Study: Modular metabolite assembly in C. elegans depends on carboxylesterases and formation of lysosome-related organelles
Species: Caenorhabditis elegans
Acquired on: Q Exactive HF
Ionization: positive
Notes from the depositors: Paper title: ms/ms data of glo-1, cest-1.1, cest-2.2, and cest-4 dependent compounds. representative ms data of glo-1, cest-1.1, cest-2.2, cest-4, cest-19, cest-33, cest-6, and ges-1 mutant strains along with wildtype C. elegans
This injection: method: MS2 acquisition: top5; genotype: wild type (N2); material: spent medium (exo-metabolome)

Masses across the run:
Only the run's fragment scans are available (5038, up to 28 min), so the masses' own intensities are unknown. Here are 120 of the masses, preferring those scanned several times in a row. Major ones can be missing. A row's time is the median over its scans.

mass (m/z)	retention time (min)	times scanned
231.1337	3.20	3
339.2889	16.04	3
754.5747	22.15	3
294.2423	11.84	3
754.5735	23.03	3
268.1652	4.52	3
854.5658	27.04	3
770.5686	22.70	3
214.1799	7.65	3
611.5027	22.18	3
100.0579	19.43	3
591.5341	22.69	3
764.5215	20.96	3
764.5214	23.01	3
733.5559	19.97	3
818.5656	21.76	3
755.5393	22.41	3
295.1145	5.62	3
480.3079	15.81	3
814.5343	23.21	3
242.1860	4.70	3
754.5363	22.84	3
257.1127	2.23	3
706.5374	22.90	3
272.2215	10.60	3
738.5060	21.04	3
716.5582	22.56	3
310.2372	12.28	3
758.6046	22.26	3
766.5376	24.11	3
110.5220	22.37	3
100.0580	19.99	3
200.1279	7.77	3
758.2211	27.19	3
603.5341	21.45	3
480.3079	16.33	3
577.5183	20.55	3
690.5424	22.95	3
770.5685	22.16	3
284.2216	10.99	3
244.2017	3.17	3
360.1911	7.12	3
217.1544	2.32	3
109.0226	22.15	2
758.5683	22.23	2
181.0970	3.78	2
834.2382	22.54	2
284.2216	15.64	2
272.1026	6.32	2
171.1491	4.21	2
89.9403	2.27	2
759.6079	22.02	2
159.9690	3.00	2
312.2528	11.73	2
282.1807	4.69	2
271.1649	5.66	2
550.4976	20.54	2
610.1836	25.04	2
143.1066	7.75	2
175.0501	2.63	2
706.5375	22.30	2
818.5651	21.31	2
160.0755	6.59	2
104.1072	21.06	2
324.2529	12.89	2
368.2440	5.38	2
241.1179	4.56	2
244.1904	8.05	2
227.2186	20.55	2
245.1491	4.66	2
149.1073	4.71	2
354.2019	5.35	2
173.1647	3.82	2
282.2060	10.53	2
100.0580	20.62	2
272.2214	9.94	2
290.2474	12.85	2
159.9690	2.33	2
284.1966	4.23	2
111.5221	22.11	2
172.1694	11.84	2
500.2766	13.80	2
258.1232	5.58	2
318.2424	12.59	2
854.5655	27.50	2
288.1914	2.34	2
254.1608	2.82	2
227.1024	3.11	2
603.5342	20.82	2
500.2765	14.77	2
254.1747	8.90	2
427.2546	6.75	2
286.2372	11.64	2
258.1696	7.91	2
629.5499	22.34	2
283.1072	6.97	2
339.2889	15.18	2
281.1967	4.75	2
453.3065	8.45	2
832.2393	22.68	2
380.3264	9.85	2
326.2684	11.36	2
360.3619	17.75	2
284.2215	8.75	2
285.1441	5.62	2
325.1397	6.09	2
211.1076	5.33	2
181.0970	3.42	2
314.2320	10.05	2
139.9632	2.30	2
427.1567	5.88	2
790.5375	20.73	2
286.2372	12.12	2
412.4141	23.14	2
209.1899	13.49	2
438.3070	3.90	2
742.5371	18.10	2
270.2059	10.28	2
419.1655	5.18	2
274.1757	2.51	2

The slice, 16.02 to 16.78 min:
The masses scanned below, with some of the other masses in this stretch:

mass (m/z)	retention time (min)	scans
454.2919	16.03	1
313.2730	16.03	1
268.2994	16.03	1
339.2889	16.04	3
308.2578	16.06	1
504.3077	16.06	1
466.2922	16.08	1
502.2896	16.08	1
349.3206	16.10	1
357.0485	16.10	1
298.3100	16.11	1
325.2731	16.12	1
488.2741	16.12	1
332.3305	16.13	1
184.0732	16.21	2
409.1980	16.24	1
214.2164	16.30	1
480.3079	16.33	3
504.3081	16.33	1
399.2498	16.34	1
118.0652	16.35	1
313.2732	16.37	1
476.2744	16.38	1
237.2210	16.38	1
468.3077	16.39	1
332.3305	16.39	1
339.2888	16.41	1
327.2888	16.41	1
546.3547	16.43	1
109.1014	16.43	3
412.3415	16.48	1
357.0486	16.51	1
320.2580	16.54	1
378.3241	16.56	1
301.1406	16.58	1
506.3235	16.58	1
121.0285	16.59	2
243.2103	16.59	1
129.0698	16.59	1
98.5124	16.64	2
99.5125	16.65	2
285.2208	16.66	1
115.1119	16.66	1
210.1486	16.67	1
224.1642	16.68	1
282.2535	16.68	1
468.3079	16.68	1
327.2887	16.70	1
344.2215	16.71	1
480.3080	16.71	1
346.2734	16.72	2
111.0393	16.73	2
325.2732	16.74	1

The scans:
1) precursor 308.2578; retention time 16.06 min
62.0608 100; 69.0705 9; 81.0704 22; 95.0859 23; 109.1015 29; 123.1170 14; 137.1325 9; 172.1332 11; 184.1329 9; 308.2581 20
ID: [M+H]+ of NAE 17:3, C19H33NO2 (rule-based lipid annotation).
Fragment ions: 62.0608 C2H8NO+; 69.0705 C5H9+; 81.0704 C6H9+; 95.0859 C7H11+; 109.1015 C8H13+; 123.1170 C9H15+; 137.1325 C10H17+; 172.1332 C9H18NO2+; 184.1329 C10H18NO2+; 308.2581 C19H34NO2+ (precursor)

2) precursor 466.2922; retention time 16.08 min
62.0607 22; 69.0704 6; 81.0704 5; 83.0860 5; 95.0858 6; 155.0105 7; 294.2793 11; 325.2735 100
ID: Fragments are those of a lysophosphatidylethanolamine. Mass fits LPE 17:1, C22H44NO7P, as [M+H]+.
Fragment ions: 62.0607 C2H8NO+; 69.0704 C5H9+; 81.0704 C6H9+; 83.0860 C6H11+; 95.0858 C7H11+; 155.0105 C3H8O5P+; 294.2793 C19H36NO+

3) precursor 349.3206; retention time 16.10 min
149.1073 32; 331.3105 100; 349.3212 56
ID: Ion C22H41N2O+, likely [M+H]+ of C22H40N2O; structure open.

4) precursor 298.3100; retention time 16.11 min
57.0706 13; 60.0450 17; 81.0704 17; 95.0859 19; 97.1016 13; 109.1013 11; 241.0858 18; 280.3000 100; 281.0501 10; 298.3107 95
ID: The ion is C19H40NO+. Estimated probability 1.00.
Fragment ions: 57.0706 C4H9+; 60.0450 C2H6NO+; 81.0704 C6H9+; 95.0859 C7H11+; 97.1016 C7H13+; 109.1013 C8H13+; 280.3000 C19H38N+; 298.3107 C19H40NO+ (precursor)

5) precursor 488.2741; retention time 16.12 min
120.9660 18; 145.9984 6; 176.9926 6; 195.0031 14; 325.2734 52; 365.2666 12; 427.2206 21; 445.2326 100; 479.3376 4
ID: Comes out with scan 2, and together they fit one molecule, C22H44NO7P, as [M+H]+ there and [M+Na]+ here. That would make the ion C22H44NNaO7P+.
Fragment ions: 145.9984 C2H6NNaO3P+; 176.9926 C3H7NaO5P+; 195.0031 C3H9NaO6P+; 365.2666 C20H38NaO4+; 445.2326 C20H39NaO7P+

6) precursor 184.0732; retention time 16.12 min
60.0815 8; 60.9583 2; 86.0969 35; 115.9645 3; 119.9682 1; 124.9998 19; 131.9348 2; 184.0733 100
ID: The ion is C5H15NO4P+. May be an in-source fragment. Estimated probability 1.00.
Fragment ions: 60.0815 C3H10N+; 86.0969 C5H12N+; 124.9998 C2H6O4P+; 184.0733 C5H15NO4P+ (precursor)

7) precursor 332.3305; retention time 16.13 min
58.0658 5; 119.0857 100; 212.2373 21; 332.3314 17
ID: The ion is C23H42N+. Estimated probability 1.00.
Fragment ions: 58.0658 C3H8N+; 119.0857 C9H11+; 212.2373 C14H30N+; 332.3314 C23H42N+ (precursor)

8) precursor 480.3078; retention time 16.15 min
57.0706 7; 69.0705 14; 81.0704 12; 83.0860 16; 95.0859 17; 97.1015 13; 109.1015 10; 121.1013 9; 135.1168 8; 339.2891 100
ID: Level 3: LPE 18:1 | C23H46NO7P | [M+H]+.
Fragment ions: 57.0706 C4H9+; 69.0705 C5H9+; 81.0704 C6H9+; 83.0860 C6H11+; 95.0859 C7H11+; 97.1015 C7H13+; 109.1015 C8H13+; 121.1013 C9H13+; 135.1168 C10H15+

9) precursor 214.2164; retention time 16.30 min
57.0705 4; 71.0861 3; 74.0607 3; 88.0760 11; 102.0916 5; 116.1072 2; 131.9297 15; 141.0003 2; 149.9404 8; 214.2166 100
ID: Ion C13H28NO+, likely [M+H]+ of C13H27NO; structure open. Estimated probability 0.83.
Fragment ions: 57.0705 C4H9+; 71.0861 C5H11+; 74.0607 C3H8NO+; 88.0760 C4H10NO+; 102.0916 C5H12NO+; 116.1072 C6H14NO+; 214.2166 C13H28NO+ (precursor)
Possible structures for C13H27NO [M+H]+ (probability): Tridecanamide, CCCCCCCCCCCCC(N)=O, p=50%; something else, p=50%

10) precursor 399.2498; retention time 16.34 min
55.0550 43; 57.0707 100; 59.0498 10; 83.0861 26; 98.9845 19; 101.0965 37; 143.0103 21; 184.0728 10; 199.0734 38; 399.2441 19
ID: Tri(butoxyethyl)phosphate, CCCCOCCOP(=O)(OCCOCCCC)OCCOCCCC or a close isomer (C18H39O7P, [M+H]+). Estimated probability 0.94. Likely class: Organic phosphoric acids and derivatives.
Fragment ions: 55.0550 C4H7+; 57.0707 C4H9+; 59.0498 C3H7O+; 83.0861 C6H11+; 98.9845 H4O4P+; 101.0965 C6H13O+; 143.0103 C2H8O5P+; 199.0734 C6H16O5P+
Possible structures for C18H39O7P [M+H]+ (probability): Tri(butoxyethyl)phosphate, CCCCOCCOP(=O)(OCCOCCCC)OCCOCCCC, p=47%; something else, p=53%

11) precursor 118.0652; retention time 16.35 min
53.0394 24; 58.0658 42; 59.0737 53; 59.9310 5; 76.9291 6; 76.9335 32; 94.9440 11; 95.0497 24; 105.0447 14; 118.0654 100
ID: The ion is C8H8N+.

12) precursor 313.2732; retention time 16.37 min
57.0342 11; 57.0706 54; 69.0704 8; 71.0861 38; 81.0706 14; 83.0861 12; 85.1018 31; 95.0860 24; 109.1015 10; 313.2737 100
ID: Tentatively the lipid MG 16:0 (C19H38O4, [M+H-H2O]+). Estimated probability 0.66.
Fragment ions: 57.0342 C3H5O+; 57.0706 C4H9+; 69.0704 C5H9+; 71.0861 C5H11+; 81.0706 C6H9+; 83.0861 C6H11+; 85.1018 C6H13+; 95.0860 C7H11+; 109.1015 C8H13+; 313.2737 C19H37O3+ (precursor)

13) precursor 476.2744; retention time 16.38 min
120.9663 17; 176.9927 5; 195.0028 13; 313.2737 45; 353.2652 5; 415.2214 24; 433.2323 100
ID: Lipid LPE 16:0 (C21H44NO7P, [M+Na]+), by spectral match. Class: lysophosphatidylethanolamine.
Fragment ions: 176.9927 C3H7NaO5P+; 195.0028 C3H9NaO6P+; 313.2737 C19H37O3+

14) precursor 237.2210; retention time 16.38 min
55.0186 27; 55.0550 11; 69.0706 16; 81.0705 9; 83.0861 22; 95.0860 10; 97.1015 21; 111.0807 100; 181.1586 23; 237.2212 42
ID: The ion is C16H29O+. Estimated probability 1.00.
Fragment ions: 55.0186 C3H3O+; 55.0550 C4H7+; 69.0706 C5H9+; 81.0705 C6H9+; 83.0861 C6H11+; 95.0860 C7H11+; 97.1015 C7H13+; 111.0807 C7H11O+; 181.1586 C12H21O+; 237.2212 C16H29O+ (precursor)

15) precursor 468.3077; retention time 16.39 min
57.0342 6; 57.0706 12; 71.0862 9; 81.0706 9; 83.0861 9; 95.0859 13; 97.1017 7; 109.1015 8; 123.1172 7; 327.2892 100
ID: Lipid: LPE 17:0 (C22H46NO7P, [M+H]+). Branching and the place of the chain on the backbone are not determined.
Fragment ions: 57.0342 C3H5O+; 57.0706 C4H9+; 71.0862 C5H11+; 81.0706 C6H9+; 83.0861 C6H11+; 95.0859 C7H11+; 97.1017 C7H13+; 109.1015 C8H13+; 123.1172 C9H15+

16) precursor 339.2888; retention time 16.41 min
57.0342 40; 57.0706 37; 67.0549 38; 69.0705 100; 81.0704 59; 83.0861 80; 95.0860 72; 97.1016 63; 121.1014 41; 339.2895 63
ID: Ion C21H39O3+, likely [M+H-H2O]+ of C21H40O4; structure open. Estimated probability 0.98. Likely class: Glycerolipids.
Fragment ions: 57.0342 C3H5O+; 57.0706 C4H9+; 67.0549 C5H7+; 69.0705 C5H9+; 81.0704 C6H9+; 83.0861 C6H11+; 95.0860 C7H11+; 97.1016 C7H13+; 121.1014 C9H13+; 339.2895 C21H39O3+ (precursor)

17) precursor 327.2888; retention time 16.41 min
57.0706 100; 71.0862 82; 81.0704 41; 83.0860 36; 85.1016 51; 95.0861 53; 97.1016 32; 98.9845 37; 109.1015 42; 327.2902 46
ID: The ion is C20H39O3+. Estimated probability 1.00. Likely class: Glycerolipids. May be an in-source fragment.
Fragment ions: 57.0706 C4H9+; 71.0862 C5H11+; 81.0704 C6H9+; 83.0860 C6H11+; 85.1016 C6H13+; 95.0861 C7H11+; 97.1016 C7H13+; 109.1015 C8H13+; 327.2902 C20H39O3+ (precursor)

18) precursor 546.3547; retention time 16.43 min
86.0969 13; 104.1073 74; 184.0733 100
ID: Level 3: LPC 20:3 | C28H52NO7P | [M+H]+.
Fragment ions: 86.0969 C5H12N+; 104.1073 C5H14NO+; 184.0733 C5H15NO4P+

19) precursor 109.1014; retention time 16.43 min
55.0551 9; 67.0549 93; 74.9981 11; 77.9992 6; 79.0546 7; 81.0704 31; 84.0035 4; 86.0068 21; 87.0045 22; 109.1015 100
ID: Tentative composition C8H13+. May be an in-source fragment. Estimated probability 0.63.
Fragment ions: 55.0551 C4H7+; 67.0549 C5H7+; 79.0546 C6H7+; 81.0704 C6H9+; 109.1015 C8H13+ (precursor)

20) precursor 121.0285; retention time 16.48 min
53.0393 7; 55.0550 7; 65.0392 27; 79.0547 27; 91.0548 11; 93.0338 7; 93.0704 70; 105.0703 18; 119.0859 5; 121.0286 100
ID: The ion is C7H5O2+.

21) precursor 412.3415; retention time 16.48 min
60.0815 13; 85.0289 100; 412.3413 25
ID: [M+H]+ of CAR 17:1, C24H45NO4 (rule-based lipid annotation).
Fragment ions: 60.0815 C3H10N+; 85.0289 C4H5O2+; 412.3413 C24H46NO4+ (precursor)

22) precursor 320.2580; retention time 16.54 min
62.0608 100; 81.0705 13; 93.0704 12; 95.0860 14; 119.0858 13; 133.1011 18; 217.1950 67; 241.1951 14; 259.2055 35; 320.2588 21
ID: Level 3: NAE 18:4 | C20H33NO2 | [M+H]+.
Fragment ions: 62.0608 C2H8NO+; 81.0705 C6H9+; 93.0704 C7H9+; 95.0860 C7H11+; 119.0858 C9H11+; 133.1011 C10H13+; 217.1950 C16H25+; 241.1951 C18H25+; 259.2055 C18H27O+; 320.2588 C20H34NO2+ (precursor)

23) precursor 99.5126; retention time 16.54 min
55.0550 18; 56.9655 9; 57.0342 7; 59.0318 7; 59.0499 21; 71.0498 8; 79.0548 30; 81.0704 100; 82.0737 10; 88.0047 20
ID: No annotation.

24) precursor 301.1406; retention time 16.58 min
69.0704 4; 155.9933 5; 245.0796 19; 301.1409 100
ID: Ion C16H22NaO4+, likely [M+Na]+ of C16H22O4; structure open. Estimated probability 0.71.
Fragment ions: 69.0704 C5H9+; 245.0796 C12H14NaO4+; 301.1409 C16H22NaO4+ (precursor)

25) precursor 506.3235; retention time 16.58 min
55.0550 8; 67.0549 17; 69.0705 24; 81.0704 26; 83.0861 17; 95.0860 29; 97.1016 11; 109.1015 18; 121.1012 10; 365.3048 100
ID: Fragments are those of a lysophosphatidylethanolamine. Mass fits LPE 20:2, C25H48NO7P, as [M+H]+.
Fragment ions: 55.0550 C4H7+; 67.0549 C5H7+; 69.0705 C5H9+; 81.0704 C6H9+; 83.0861 C6H11+; 95.0860 C7H11+; 97.1016 C7H13+; 109.1015 C8H13+; 121.1012 C9H13+

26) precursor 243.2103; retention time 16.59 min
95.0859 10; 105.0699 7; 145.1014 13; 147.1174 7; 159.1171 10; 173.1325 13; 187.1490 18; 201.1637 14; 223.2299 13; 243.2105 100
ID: The ion is C18H27+. Estimated probability 1.00.
Fragment ions: 95.0859 C7H11+; 105.0699 C8H9+; 145.1014 C11H13+; 147.1174 C11H15+; 159.1171 C12H15+; 173.1325 C13H17+; 187.1490 C14H19+; 201.1637 C15H21+; 243.2105 C18H27+ (precursor)
Possible structures (probability): CC(=CCO)C1=CC2=C(CCCC1)CCCC2(C)C as [M+H-H2O]+, p=6%; CC1=CCC2(O)C(C)(C)C3CC1C2(C)CC3=C(C)C as [M+H-H2O]+, p=4%; C=C1C=C2CCC3CCCC2(C3C)C2C1C2(C)C as [M+H]+, p=3%; something else, p=87%

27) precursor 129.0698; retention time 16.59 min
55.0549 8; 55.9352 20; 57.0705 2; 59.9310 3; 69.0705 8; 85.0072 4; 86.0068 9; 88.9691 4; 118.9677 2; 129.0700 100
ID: Tentative composition C10H9+.

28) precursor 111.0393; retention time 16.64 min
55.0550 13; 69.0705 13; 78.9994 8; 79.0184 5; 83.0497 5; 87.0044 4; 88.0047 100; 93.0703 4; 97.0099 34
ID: Unassigned.

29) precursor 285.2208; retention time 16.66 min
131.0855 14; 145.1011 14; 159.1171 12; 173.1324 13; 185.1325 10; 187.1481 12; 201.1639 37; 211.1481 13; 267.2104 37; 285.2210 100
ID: The ion is C20H29O+. Estimated probability 1.00. Likely class: Fatty Acyls.
Fragment ions: 131.0855 C10H11+; 145.1011 C11H13+; 159.1171 C12H15+; 173.1324 C13H17+; 185.1325 C14H17+; 187.1481 C14H19+; 201.1639 C15H21+; 211.1481 C16H19+; 285.2210 C20H29O+ (precursor)

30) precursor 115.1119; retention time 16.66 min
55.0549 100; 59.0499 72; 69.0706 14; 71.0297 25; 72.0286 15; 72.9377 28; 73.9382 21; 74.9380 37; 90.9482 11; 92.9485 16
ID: Ion C7H15O+, likely [M+H]+ of C7H14O; structure open. Estimated probability 0.83.
Fragment ions: 55.0549 C4H7+; 59.0499 C3H7O+; 69.0706 C5H9+
Possible structures for C7H14O [M+H]+ (probability): 5-Methyl-2-hexanone, CC(=O)CCC(C)C, p=20%; Heptanal, CCCCCCC=O, p=9%; 4-methyl-2-hexanone, CCC(C)CC(C)=O, p=6%; 3-Heptanone, CCCCC(=O)CC, p=5%; 5-Methylhexan-3-one, CCC(=O)CC(C)C, p=3%; something else, p=57%

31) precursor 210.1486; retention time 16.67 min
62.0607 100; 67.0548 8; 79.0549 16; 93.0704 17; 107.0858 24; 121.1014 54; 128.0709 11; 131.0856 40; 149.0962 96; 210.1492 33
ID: The ion is C12H20NO2+. Estimated probability 1.00.
Fragment ions: 62.0607 C2H8NO+; 67.0548 C5H7+; 79.0549 C6H7+; 93.0704 C7H9+; 107.0858 C8H11+; 121.1014 C9H13+; 128.0709 C6H10NO2+; 131.0856 C10H11+; 149.0962 C10H13O+; 210.1492 C12H20NO2+ (precursor)

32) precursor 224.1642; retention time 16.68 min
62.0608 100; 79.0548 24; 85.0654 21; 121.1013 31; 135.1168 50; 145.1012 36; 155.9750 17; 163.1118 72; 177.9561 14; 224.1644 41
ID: Tentatively the lipid NAE 11:3 (C13H21NO2, [M+H]+). Estimated probability 0.65.
Fragment ions: 62.0608 C2H8NO+; 79.0548 C6H7+; 85.0654 C5H9O+; 121.1013 C9H13+; 135.1168 C10H15+; 145.1012 C11H13+; 163.1118 C11H15O+; 224.1644 C13H22NO2+ (precursor)

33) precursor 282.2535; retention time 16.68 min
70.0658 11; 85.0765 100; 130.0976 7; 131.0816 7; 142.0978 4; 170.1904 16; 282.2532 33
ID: Tentative composition C16H32N3O+. Estimated probability 0.70. Likely class: Carboxylic acids and derivatives.
Fragment ions: 70.0658 C4H8N+; 85.0765 C4H9N2+; 130.0976 C5H12N3O+; 142.0978 C6H12N3O+; 170.1904 C11H24N+; 282.2532 C16H32N3O+ (precursor)

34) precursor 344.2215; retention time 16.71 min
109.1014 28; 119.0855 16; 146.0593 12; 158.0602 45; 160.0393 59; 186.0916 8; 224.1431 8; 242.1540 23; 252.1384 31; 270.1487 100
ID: Tentative composition C21H30NO3+. Estimated probability 0.83.
Fragment ions: 109.1014 C8H13+; 119.0855 C9H11+; 158.0602 C10H8NO+; 160.0393 C9H6NO2+; 186.0916 C12H12NO+; 224.1431 C16H18N+; 242.1540 C16H20NO+; 270.1487 C17H20NO2+

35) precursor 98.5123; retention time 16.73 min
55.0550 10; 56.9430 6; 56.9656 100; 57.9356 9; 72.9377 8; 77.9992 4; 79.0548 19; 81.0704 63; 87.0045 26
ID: Not annotated.

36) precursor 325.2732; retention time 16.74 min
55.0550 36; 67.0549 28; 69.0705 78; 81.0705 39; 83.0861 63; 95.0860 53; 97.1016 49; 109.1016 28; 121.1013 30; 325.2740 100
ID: Low-mass fragments fit 121.1013 C9H13+, 109.1016 C8H13+, 97.1016 C7H13+, 95.0860 C7H11+, 83.0861 C6H11+, 81.0705 C6H9+, 69.0705 C5H9+, 67.0549 C5H7+.

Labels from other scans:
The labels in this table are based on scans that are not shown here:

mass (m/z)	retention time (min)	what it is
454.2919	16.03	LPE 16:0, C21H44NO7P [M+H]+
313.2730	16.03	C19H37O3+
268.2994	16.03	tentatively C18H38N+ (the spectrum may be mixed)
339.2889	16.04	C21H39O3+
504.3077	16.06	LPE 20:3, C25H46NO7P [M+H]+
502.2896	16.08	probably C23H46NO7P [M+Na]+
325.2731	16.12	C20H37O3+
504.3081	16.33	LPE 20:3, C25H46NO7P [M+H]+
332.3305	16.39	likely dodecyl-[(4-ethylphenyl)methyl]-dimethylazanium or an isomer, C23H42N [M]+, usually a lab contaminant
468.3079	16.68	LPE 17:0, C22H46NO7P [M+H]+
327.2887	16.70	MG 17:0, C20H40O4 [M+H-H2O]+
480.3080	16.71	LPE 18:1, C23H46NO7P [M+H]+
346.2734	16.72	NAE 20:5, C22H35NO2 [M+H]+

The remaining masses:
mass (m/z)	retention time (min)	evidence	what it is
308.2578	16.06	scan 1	NAE 17:3, C19H33NO2 [M+H]+
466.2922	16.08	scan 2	LPE 17:1, C22H44NO7P [M+H]+
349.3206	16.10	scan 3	probably C22H40N2O [M+H]+
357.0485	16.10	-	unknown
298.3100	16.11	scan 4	C19H40NO+
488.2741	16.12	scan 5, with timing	probably [M+Na]+ of the molecule that gives 466.2922 (LPE 17:1)
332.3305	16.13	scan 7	C23H42N+
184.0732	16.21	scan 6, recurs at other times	C5H15NO4P+ (perhaps background, or a peak's tail)
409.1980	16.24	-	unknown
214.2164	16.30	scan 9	probably C13H27NO [M+H]+
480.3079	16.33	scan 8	LPE 18:1, C23H46NO7P [M+H]+
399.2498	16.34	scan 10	Tri(butoxyethyl)phosphate or an isomer, C18H39O7P [M+H]+, usually a lab contaminant
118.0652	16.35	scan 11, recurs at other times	probably C8H8N+ (perhaps background, or a peak's tail)
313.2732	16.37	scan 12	tentatively MG 16:0, C19H38O4 [M+H-H2O]+
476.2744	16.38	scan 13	putatively LPE 16:0, C21H44NO7P [M+Na]+
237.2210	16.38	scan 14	C16H29O+
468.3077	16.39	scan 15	LPE 17:0, C22H46NO7P [M+H]+
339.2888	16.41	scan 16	probably C21H40O4 [M+H-H2O]+
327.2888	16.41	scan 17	C20H39O3+
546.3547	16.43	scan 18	LPC 20:3, C28H52NO7P [M+H]+
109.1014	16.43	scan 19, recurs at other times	tentatively C8H13+ (perhaps background, or a peak's tail)
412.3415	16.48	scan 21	CAR 17:1, C24H45NO4 [M+H]+
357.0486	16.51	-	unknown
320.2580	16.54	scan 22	NAE 18:4, C20H33NO2 [M+H]+
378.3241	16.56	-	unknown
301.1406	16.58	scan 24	probably C16H22O4 [M+Na]+
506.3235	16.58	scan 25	LPE 20:2, C25H48NO7P [M+H]+
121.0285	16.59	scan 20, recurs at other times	probably C7H5O2+ (perhaps background, or a peak's tail)
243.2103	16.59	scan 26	C18H27+
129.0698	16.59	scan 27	tentatively C10H9+
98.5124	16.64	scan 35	unknown
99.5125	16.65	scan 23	unknown
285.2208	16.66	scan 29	C20H29O+
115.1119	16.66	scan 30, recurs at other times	probably C7H14O [M+H]+ (perhaps background, or a peak's tail)
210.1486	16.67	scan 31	C12H20NO2+
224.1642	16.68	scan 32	tentatively NAE 11:3, C13H21NO2 [M+H]+
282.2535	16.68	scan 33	tentatively C16H32N3O+
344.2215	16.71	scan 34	tentatively C21H30NO3+
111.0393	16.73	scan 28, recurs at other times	unknown (perhaps background, or a peak's tail)
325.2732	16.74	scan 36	unknown

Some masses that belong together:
- At 16.08 min, 2 masses probably come from one molecule, LPE 17:1 (C22H44NO7P): 466.2922 [M+H]+ and 488.2741 [M+Na]+.